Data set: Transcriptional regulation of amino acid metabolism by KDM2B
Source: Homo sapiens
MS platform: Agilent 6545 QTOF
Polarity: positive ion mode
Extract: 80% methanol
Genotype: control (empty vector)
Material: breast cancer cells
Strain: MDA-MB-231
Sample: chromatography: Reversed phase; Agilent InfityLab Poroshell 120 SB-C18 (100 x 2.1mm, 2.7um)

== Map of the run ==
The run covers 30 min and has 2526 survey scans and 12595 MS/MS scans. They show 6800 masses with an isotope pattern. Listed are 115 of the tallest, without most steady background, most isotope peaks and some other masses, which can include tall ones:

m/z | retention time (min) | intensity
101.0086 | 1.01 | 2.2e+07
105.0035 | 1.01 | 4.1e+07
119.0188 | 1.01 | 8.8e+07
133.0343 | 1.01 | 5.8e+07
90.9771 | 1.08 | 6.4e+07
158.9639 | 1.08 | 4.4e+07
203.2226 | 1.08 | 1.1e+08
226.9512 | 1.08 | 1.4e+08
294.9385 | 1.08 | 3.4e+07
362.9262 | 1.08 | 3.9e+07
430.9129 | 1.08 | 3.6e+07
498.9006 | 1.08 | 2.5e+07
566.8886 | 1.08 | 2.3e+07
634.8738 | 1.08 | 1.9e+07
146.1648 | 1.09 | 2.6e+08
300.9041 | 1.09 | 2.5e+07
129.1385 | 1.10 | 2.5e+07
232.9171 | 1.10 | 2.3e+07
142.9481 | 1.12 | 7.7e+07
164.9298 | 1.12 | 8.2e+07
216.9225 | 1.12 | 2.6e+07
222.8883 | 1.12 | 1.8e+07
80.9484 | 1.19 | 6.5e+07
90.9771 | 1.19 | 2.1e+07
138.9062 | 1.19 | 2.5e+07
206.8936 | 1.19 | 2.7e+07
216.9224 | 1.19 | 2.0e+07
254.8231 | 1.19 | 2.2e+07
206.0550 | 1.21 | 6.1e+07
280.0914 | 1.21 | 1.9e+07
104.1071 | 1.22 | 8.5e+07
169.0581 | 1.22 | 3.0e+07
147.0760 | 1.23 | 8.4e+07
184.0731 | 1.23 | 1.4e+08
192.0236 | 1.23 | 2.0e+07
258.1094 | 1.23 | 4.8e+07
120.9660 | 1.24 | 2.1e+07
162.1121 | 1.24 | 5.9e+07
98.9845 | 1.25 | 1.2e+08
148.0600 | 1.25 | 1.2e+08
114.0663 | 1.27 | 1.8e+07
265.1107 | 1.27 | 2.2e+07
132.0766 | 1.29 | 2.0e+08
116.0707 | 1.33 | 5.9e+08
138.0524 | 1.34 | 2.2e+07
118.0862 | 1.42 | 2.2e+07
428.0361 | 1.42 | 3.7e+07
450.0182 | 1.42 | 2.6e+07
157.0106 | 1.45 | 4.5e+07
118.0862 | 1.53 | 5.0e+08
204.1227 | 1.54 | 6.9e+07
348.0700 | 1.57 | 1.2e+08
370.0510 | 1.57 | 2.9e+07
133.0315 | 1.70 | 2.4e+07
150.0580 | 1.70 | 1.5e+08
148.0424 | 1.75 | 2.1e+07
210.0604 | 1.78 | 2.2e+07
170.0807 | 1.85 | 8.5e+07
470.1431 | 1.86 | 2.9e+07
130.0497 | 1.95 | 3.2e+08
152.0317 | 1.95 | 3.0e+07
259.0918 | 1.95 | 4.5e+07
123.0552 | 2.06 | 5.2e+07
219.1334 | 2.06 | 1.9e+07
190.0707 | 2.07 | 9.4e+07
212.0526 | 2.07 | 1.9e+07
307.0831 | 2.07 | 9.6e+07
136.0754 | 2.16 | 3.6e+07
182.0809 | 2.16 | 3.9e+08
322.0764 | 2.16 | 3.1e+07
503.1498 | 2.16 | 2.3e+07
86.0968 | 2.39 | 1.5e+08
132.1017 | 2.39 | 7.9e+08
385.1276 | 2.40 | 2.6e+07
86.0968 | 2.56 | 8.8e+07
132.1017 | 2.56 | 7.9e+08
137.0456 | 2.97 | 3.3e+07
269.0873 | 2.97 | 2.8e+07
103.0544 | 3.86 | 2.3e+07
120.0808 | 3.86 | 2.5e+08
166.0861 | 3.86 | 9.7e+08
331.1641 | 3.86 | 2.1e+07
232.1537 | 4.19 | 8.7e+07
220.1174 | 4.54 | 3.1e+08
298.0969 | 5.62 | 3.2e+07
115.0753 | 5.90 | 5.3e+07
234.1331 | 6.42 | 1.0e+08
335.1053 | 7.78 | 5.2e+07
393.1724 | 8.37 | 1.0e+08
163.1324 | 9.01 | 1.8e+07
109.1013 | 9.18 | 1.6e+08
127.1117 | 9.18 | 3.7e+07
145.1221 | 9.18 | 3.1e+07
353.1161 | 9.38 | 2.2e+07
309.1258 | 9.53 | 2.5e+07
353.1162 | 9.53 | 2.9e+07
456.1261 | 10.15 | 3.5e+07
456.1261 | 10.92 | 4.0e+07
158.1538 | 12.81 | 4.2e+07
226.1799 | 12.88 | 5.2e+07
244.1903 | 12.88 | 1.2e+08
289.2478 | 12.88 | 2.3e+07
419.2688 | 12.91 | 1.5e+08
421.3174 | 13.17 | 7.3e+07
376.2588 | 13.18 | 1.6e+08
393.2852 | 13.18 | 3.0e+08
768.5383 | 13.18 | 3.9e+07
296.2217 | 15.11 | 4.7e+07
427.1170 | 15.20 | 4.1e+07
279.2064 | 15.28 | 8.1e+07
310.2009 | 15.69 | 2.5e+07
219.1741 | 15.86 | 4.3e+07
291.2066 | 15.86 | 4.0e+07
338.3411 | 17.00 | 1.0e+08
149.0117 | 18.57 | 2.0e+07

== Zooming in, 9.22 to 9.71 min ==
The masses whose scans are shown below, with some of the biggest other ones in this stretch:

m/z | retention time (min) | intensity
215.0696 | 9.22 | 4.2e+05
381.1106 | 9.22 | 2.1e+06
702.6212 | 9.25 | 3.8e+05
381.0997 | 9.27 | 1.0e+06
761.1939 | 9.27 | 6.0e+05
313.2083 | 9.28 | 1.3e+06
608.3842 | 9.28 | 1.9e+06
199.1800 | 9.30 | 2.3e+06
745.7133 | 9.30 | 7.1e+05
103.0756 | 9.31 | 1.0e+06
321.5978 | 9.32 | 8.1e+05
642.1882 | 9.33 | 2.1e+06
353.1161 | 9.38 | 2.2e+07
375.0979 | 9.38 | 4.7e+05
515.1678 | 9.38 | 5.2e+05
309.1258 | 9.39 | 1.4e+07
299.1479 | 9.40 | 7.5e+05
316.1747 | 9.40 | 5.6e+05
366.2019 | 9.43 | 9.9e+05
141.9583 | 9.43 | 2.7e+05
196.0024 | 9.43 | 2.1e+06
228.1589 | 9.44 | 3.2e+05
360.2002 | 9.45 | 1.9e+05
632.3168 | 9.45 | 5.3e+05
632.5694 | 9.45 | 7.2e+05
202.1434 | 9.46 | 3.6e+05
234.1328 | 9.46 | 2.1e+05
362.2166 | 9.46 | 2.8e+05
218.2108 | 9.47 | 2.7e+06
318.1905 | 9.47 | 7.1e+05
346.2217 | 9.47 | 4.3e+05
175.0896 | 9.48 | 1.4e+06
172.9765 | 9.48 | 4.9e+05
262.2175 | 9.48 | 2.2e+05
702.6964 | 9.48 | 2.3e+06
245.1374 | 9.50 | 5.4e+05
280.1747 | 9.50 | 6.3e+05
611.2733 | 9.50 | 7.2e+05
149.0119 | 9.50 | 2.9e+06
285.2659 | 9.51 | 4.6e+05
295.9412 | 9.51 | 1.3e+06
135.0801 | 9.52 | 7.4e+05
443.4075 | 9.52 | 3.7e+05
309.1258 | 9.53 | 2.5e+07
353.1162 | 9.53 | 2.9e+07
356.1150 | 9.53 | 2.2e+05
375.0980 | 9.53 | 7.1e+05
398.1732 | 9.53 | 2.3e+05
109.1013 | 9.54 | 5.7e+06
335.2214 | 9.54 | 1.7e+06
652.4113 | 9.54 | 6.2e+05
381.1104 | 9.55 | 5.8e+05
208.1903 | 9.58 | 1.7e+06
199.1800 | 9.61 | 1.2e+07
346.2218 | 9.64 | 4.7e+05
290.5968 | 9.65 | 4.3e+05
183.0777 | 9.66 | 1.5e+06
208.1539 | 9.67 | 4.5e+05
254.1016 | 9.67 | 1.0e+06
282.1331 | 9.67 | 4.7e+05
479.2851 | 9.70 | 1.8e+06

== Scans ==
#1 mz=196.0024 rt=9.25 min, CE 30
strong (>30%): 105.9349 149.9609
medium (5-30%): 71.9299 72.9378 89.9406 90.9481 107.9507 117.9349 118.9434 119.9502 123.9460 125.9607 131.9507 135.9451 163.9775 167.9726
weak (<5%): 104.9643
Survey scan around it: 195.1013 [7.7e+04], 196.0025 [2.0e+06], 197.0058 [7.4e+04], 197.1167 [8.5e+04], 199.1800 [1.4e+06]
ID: Reads as inorganic or metal-containing ion. Estimated probability 0.80.

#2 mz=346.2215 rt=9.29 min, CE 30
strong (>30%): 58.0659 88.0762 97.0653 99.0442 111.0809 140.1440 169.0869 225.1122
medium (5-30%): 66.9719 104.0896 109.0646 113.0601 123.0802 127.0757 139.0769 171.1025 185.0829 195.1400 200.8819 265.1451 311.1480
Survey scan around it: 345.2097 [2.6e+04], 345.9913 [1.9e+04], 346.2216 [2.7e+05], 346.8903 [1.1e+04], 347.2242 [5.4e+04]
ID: Tentative composition C17H32NO6+. Estimated probability 0.81.
Annotated peaks: 265.1451 C15H21O4+; 171.1025 C9H15O3+; 169.0869 C9H13O3+; 140.1440 C9H18N+; 127.0757 C7H11O2+; 123.0802 C8H11O+; 113.0601 C6H9O2+; 111.0809 C7H11O+; 109.0646 C7H9O+; 99.0442 C5H7O2+; 97.0653 C6H9O+; 88.0762 C4H10NO+; 58.0659 C3H8N+

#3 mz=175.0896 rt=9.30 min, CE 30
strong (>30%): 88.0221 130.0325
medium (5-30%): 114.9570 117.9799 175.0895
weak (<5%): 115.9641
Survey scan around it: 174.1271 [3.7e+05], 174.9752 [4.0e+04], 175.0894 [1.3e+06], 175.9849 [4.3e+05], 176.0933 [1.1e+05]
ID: Likely formula C7H14N2OS ([M+H]+, ion C7H15N2OS+). Estimated probability 0.89.
Candidates for C7H14N2OS [M+H]+, with the chance of each: N,N-dimethylmorpholine-4-carbothioamide, CN(C)C(=S)N1CCOCC1: 0.37; something else: 0.63
Annotated peaks: 175.0895 C7H15N2OS+ precursor; 130.0325 C5H8NOS+; 88.0221 C3H6NS+

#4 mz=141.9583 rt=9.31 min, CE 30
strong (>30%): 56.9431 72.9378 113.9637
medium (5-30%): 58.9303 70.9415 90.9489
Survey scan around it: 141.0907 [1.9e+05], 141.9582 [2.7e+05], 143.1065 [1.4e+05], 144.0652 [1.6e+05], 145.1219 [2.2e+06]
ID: Reads as inorganic or metal-containing ion. Estimated probability 0.80.

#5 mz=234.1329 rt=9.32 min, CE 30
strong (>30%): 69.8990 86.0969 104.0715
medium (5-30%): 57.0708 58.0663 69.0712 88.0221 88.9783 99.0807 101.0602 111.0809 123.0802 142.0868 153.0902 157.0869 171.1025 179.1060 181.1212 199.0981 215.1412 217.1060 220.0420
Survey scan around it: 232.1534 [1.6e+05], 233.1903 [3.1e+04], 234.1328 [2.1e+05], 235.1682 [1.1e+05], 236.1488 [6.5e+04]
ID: Composition C10H20NO5+; not identified further. Estimated probability 0.92.
Annotated peaks: 199.0981 C10H15O4+; 171.1025 C9H15O3+; 157.0869 C8H13O3+; 142.0868 C7H12NO2+; 123.0802 C8H11O+; 111.0809 C7H11O+; 104.0715 C4H10NO2+; 101.0602 C5H9O2+; 99.0807 C6H11O+; 86.0969 C5H12N+; 58.0663 C3H8N+; 57.0708 C4H9+

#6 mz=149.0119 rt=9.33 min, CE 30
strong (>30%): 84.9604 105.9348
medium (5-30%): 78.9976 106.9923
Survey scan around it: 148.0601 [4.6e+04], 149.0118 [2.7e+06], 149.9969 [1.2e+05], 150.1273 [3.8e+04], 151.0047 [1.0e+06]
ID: Reads as inorganic or metal-containing ion. Estimated probability 0.65.

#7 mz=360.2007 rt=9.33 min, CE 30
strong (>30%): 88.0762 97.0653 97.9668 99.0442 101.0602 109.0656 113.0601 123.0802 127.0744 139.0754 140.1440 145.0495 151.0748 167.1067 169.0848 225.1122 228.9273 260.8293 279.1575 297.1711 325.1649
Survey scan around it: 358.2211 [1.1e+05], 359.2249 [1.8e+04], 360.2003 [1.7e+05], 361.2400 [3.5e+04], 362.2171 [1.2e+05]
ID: Tentative composition C17H30NO7+. Estimated probability 0.56.
Annotated peaks: 325.1649 C17H25O6+; 297.1711 C16H25O5+; 225.1122 C12H17O4+; 167.1067 C10H15O2+; 151.0748 C9H11O2+; 145.0495 C6H9O4+; 140.1440 C9H18N+; 139.0754 C8H11O2+; 123.0802 C8H11O+; 113.0601 C6H9O2+; 109.0656 C7H9O+; 101.0602 C5H9O2+; 99.0442 C5H7O2+; 97.0653 C6H9O+; 88.0762 C4H10NO+

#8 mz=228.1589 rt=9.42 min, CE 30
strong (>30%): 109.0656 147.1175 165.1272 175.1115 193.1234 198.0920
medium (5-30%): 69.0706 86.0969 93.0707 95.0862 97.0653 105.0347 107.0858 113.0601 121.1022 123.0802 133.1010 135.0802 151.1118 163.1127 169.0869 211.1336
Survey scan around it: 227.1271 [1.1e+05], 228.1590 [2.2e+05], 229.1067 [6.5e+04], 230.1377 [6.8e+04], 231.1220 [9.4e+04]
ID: Likely formula C12H18O3 ([M+NH4]+, ion C12H22NO3+). Estimated probability 0.96.
Annotated peaks: 211.1336 C12H19O3+; 193.1234 C12H17O2+; 175.1115 C12H15O+; 169.0869 C9H13O3+; 165.1272 C11H17O+; 163.1127 C11H15O+; 151.1118 C10H15O+; 147.1175 C11H15+; 135.0802 C9H11O+; 133.1010 C10H13+; 123.0802 C8H11O+; 121.1022 C9H13+; 113.0601 C6H9O2+; 109.0656 C7H9O+; 107.0858 C8H11+; 105.0347 C7H5O+; 97.0653 C6H9O+; 95.0862 C7H11+; 93.0707 C7H9+; 69.0706 C5H9+

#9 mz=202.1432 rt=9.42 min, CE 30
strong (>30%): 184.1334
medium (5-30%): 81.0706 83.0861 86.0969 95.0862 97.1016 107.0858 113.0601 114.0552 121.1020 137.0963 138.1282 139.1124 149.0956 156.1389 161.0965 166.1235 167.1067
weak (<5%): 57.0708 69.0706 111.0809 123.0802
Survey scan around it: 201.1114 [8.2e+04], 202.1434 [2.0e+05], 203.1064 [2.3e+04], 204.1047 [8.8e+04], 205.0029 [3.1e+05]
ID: Composition C10H20NO3+; not identified further. Estimated probability 0.95.
Annotated peaks: 184.1334 C10H18NO2+; 167.1067 C10H15O2+; 166.1235 C10H16NO+; 156.1389 C9H18NO+; 149.0956 C10H13O+; 139.1124 C9H15O+; 138.1282 C9H16N+; 137.0963 C9H13O+; 123.0802 C8H11O+; 121.1020 C9H13+; 114.0552 C5H8NO2+; 113.0601 C6H9O2+; 111.0809 C7H11O+; 107.0858 C8H11+; 97.1016 C7H13+; 95.0862 C7H11+; 86.0969 C5H12N+; 83.0861 C6H11+; 81.0706 C6H9+; 69.0706 C5H9+; 57.0708 C4H9+

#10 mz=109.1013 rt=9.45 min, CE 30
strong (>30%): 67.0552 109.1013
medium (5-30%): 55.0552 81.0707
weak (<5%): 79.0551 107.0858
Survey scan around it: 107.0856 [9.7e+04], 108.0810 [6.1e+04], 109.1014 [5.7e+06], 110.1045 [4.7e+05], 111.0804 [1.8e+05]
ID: Composition C8H13+; not identified further. Estimated probability 1.00.
Annotated peaks: 109.1013 C8H13+ precursor; 81.0707 C6H9+; 79.0551 C6H7+; 67.0552 C5H7+; 55.0552 C4H7+

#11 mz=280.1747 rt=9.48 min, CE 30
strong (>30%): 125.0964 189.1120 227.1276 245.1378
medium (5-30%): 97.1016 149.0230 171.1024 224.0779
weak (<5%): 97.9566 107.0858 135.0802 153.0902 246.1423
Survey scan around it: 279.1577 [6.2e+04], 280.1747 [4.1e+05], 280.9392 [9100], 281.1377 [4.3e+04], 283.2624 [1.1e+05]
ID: Tentatively the lipid MG 9:1;O2 (C12H22O6, [M+NH4]+). Estimated probability 0.54.
Annotated peaks: 227.1276 C12H19O4+; 189.1120 C9H17O4+; 171.1024 C9H15O3+; 135.0802 C9H11O+; 125.0964 C8H13O+; 107.0858 C8H11+; 97.1016 C7H13+

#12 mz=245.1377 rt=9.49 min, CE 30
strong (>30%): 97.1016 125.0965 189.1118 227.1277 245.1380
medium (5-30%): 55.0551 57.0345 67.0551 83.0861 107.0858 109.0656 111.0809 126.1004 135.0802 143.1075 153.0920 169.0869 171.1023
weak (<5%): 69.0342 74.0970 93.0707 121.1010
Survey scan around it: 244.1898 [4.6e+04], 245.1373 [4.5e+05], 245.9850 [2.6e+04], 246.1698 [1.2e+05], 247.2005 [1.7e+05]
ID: Elutes with scan 11, and together they fit one molecule, C12H22O6, as [M+NH4]+ there and [M+H-H2O]+ here. The ion is then C12H21O5+.
Annotated peaks: 245.1380 C12H21O5+ precursor; 227.1277 C12H19O4+; 189.1118 C9H17O4+; 171.1023 C9H15O3+; 169.0869 C9H13O3+; 153.0920 C9H13O2+; 143.1075 C8H15O2+; 135.0802 C9H11O+; 125.0965 C8H13O+; 121.1010 C9H13+; 111.0809 C7H11O+; 109.0656 C7H9O+; 107.0858 C8H11+; 97.1016 C7H13+; 93.0707 C7H9+; 83.0861 C6H11+; 69.0342 C4H5O+; 67.0551 C5H7+; 57.0345 C3H5O+; 55.0551 C4H7+

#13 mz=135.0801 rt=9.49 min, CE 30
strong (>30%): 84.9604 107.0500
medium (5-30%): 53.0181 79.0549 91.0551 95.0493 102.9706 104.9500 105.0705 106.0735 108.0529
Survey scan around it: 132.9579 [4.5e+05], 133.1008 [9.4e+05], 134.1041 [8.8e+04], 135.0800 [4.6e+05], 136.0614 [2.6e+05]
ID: Composition C9H11O+; not identified further. Estimated probability 1.00.
Annotated peaks: 107.0500 C7H7O+; 105.0705 C8H9+; 95.0493 C6H7O+; 91.0551 C7H7+; 79.0549 C6H7+

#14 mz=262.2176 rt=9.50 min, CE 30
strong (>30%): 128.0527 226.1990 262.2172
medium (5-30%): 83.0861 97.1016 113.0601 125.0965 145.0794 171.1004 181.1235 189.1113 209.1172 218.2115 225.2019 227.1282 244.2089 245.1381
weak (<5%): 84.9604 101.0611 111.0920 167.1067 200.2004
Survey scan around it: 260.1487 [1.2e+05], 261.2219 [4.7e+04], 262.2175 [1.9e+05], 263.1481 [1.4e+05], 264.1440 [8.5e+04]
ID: Neutral losses: 2 H2O to 226.1990. Fragments with one fitting formula: 125.0965 C8H13O+, 97.1016 C7H13+, 83.0861 C6H11+.

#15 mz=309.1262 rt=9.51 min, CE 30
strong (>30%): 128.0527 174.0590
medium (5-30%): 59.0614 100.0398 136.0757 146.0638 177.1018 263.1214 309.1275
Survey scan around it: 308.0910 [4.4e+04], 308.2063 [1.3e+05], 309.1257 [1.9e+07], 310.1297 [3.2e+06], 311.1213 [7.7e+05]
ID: Composition C15H21N2O3S+; not identified further. Estimated probability 1.00. Class: Carboxylic acids and derivatives.
Annotated peaks: 309.1275 C15H21N2O3S+ precursor; 263.1214 C14H19N2OS+; 174.0590 C7H12NO2S+; 146.0638 C6H12NOS+; 136.0757 C8H10NO+; 128.0527 C6H10NS+; 100.0398 C4H6NO2+; 59.0614 C2H7N2+

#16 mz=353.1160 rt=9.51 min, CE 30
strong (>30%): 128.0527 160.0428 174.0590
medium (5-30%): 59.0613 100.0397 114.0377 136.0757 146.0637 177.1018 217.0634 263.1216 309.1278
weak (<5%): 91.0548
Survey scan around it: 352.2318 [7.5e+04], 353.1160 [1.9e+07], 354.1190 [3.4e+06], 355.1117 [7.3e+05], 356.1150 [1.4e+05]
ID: [M+H]+ of C16H20N2O5S; best candidate, uncertain: Benzylpenicilloic acid, CC1(C)SC(C(NC(=O)Cc2ccccc2)C(=O)O)NC1C(=O)O. Estimated probability 0.69.
Candidates for C16H20N2O5S [M+H]+, with the chance of each: Benzylpenicilloic acid, CC1(C)SC(C(NC(=O)Cc2ccccc2)C(=O)O)NC1C(=O)O: 0.69; CC1(C)C(C(=O)O)N2C(=O)C(NC(=O)Cc3ccccc3)C2[SH]1O: 0.07; something else: 0.24
Annotated peaks: 309.1278 C15H21N2O3S+; 263.1216 C14H19N2OS+; 174.0590 C7H12NO2S+; 160.0428 C6H10NO2S+; 146.0637 C6H12NOS+; 136.0757 C8H10NO+; 128.0527 C6H10NS+; 114.0377 C5H8NS+; 100.0397 C4H6NO2+; 91.0548 C7H7+; 59.0613 C2H7N2+

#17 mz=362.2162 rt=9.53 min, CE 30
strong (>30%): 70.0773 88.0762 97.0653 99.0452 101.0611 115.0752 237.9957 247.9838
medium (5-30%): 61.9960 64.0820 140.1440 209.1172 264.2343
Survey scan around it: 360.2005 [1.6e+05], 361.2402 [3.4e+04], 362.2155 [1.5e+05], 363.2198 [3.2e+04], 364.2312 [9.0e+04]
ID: Tentative composition C17H32NO7+. Estimated probability 0.74.
Annotated peaks: 115.0752 C6H11O2+; 99.0452 C5H7O2+; 97.0653 C6H9O+

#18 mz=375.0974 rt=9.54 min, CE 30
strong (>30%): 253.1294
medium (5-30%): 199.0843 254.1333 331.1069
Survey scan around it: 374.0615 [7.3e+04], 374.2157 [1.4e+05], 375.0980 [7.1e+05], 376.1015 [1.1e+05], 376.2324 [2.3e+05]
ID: Elutes with scan 16, and the two masses fit one molecule, C16H20N2O5S, as [M+H]+ there and [M+Na]+ here. So this ion is probably C16H20N2NaO5S+.

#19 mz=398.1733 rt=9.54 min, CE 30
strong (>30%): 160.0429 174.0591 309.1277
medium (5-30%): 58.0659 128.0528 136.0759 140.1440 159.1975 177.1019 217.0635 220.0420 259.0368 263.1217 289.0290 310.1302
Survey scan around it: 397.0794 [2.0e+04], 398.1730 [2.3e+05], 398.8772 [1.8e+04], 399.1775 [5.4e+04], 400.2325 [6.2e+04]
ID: Tentative formulas, best first: C18H28N3O5S+, score 0.43. Fragments with one fitting formula: 140.1440 C9H18N+, 136.0759 C8H10NO+. Often a marker: 136.0759 (tyrosine immonium); isomers are possible.

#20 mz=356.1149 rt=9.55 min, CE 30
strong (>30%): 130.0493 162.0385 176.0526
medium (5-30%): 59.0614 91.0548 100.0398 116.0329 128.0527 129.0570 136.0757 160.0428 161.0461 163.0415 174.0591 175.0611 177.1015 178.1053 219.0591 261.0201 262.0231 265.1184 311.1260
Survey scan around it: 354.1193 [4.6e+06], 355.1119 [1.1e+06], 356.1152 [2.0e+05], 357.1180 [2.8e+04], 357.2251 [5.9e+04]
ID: Neutral losses: C6H12O6 to 176.0526. Fragments with one fitting formula: 136.0757 C8H10NO+, 100.0398 C4H6NO2+, 91.0548 C7H7+. Often a marker: 136.0757 (tyrosine immonium); isomers are possible.

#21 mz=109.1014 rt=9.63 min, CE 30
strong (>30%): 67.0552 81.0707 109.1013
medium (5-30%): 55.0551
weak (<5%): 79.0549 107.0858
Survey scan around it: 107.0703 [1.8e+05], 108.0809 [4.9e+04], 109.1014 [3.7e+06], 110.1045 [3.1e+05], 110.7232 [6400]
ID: Composition C8H13+; not identified further. Estimated probability 1.00.
Annotated peaks: 109.1013 C8H13+ precursor; 81.0707 C6H9+; 79.0549 C6H7+; 67.0552 C5H7+; 55.0551 C4H7+

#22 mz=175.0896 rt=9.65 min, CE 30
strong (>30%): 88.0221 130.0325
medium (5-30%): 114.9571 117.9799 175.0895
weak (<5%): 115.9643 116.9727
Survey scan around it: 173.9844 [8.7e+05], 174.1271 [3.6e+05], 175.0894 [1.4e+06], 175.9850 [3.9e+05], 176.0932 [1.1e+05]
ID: Likely formula C7H14N2OS ([M+H]+, ion C7H15N2OS+). Estimated probability 0.89.
Candidates for C7H14N2OS [M+H]+, with the chance of each: N,N-dimethylmorpholine-4-carbothioamide, CN(C)C(=S)N1CCOCC1: 0.37; something else: 0.63
Annotated peaks: 175.0895 C7H15N2OS+ precursor; 130.0325 C5H8NOS+; 88.0221 C3H6NS+

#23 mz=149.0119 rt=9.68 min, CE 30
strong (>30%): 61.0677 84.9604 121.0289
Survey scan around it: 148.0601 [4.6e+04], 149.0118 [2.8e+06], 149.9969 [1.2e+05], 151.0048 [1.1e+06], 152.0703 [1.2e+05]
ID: Reads as inorganic or metal-containing ion. This scan alone may not settle the call. Estimated probability 0.78.

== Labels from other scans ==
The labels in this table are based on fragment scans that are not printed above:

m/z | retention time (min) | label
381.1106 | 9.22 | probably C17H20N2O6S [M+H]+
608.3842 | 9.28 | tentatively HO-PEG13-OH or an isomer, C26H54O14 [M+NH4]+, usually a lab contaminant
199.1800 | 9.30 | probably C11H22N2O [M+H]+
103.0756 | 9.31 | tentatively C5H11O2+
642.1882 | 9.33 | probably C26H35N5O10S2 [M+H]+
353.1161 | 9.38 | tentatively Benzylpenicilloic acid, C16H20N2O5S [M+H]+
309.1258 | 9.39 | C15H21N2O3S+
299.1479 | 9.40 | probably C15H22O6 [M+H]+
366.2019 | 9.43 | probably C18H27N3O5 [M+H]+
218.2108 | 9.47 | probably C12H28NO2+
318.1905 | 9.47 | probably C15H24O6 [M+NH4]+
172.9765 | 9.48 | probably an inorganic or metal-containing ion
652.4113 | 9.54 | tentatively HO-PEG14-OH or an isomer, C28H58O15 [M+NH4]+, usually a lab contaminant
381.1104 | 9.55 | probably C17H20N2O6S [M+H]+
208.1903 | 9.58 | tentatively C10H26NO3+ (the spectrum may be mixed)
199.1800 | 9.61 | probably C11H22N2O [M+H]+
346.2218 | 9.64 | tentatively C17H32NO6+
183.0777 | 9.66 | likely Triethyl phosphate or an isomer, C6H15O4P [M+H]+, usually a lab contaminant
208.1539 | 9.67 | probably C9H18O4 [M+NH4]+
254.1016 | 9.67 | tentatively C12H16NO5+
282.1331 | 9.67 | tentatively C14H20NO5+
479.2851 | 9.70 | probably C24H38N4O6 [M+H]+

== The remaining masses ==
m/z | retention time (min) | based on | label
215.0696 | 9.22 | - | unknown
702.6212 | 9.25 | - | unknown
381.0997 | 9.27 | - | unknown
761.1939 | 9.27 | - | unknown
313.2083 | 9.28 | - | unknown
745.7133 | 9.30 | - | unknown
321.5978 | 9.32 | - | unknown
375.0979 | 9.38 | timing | probably [M+Na]+ of the molecule that gives 353.1161 (tentatively Benzylpenicilloic acid)
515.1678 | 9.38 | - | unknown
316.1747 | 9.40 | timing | probably [M+NH4]+ of the molecule that gives 299.1479 (C15H22O6)
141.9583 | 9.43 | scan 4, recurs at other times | probably an inorganic or metal-containing ion (perhaps background, or a peak's tail)
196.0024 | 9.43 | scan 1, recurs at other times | probably an inorganic or metal-containing ion (perhaps background, or a peak's tail)
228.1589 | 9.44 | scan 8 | probably C12H18O3 [M+NH4]+
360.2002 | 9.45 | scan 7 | tentatively C17H30NO7+
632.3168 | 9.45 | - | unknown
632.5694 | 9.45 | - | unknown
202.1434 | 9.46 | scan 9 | C10H20NO3+
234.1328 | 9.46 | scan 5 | C10H20NO5+
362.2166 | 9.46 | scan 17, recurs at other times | tentatively C17H32NO7+ (perhaps background, or a peak's tail)
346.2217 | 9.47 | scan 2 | tentatively C17H32NO6+
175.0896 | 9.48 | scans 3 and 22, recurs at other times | probably C7H14N2OS [M+H]+ (perhaps background, or a peak's tail)
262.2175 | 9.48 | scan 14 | unknown
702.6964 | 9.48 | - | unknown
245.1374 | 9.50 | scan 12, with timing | probably [M+H-H2O]+ of the molecule that gives 280.1747 (tentatively MG 9:1;O2)
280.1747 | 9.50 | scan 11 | tentatively MG 9:1;O2, C12H22O6 [M+NH4]+
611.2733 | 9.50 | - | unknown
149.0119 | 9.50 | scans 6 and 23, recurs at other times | probably an inorganic or metal-containing ion (perhaps background, or a peak's tail)
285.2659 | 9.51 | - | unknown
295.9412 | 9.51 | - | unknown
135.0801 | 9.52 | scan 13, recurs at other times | C9H11O+ (perhaps background, or a peak's tail)
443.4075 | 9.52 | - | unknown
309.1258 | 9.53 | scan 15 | C15H21N2O3S+
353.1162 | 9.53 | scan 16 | tentatively Benzylpenicilloic acid, C16H20N2O5S [M+H]+
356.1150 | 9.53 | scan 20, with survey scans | probably an isotope peak of 353.1162
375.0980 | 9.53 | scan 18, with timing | probably [M+Na]+ of the molecule that gives 353.1162 (tentatively Benzylpenicilloic acid)
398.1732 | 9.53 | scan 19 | unknown
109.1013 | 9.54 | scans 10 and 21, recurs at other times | C8H13+ (perhaps background, or a peak's tail)
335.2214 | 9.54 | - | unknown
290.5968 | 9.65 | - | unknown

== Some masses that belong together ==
- At 9.38 min, 2 masses probably come from one molecule, tentatively Benzylpenicilloic acid (C16H20N2O5S): 353.1161 [M+H]+ and 375.0979 [M+Na]+.
- At 9.40 min, 2 masses probably come from one molecule, C15H22O6: 299.1479 [M+H]+ and 316.1747 [M+NH4]+.
- At 9.50 min, 2 masses probably come from one molecule, tentatively MG 9:1;O2 (C12H22O6): 280.1747 [M+NH4]+ and 245.1374 [M+H-H2O]+.
- At 9.53 min, 2 masses probably come from one molecule, tentatively Benzylpenicilloic acid (C16H20N2O5S): 353.1162 [M+H]+ and 375.0980 [M+Na]+.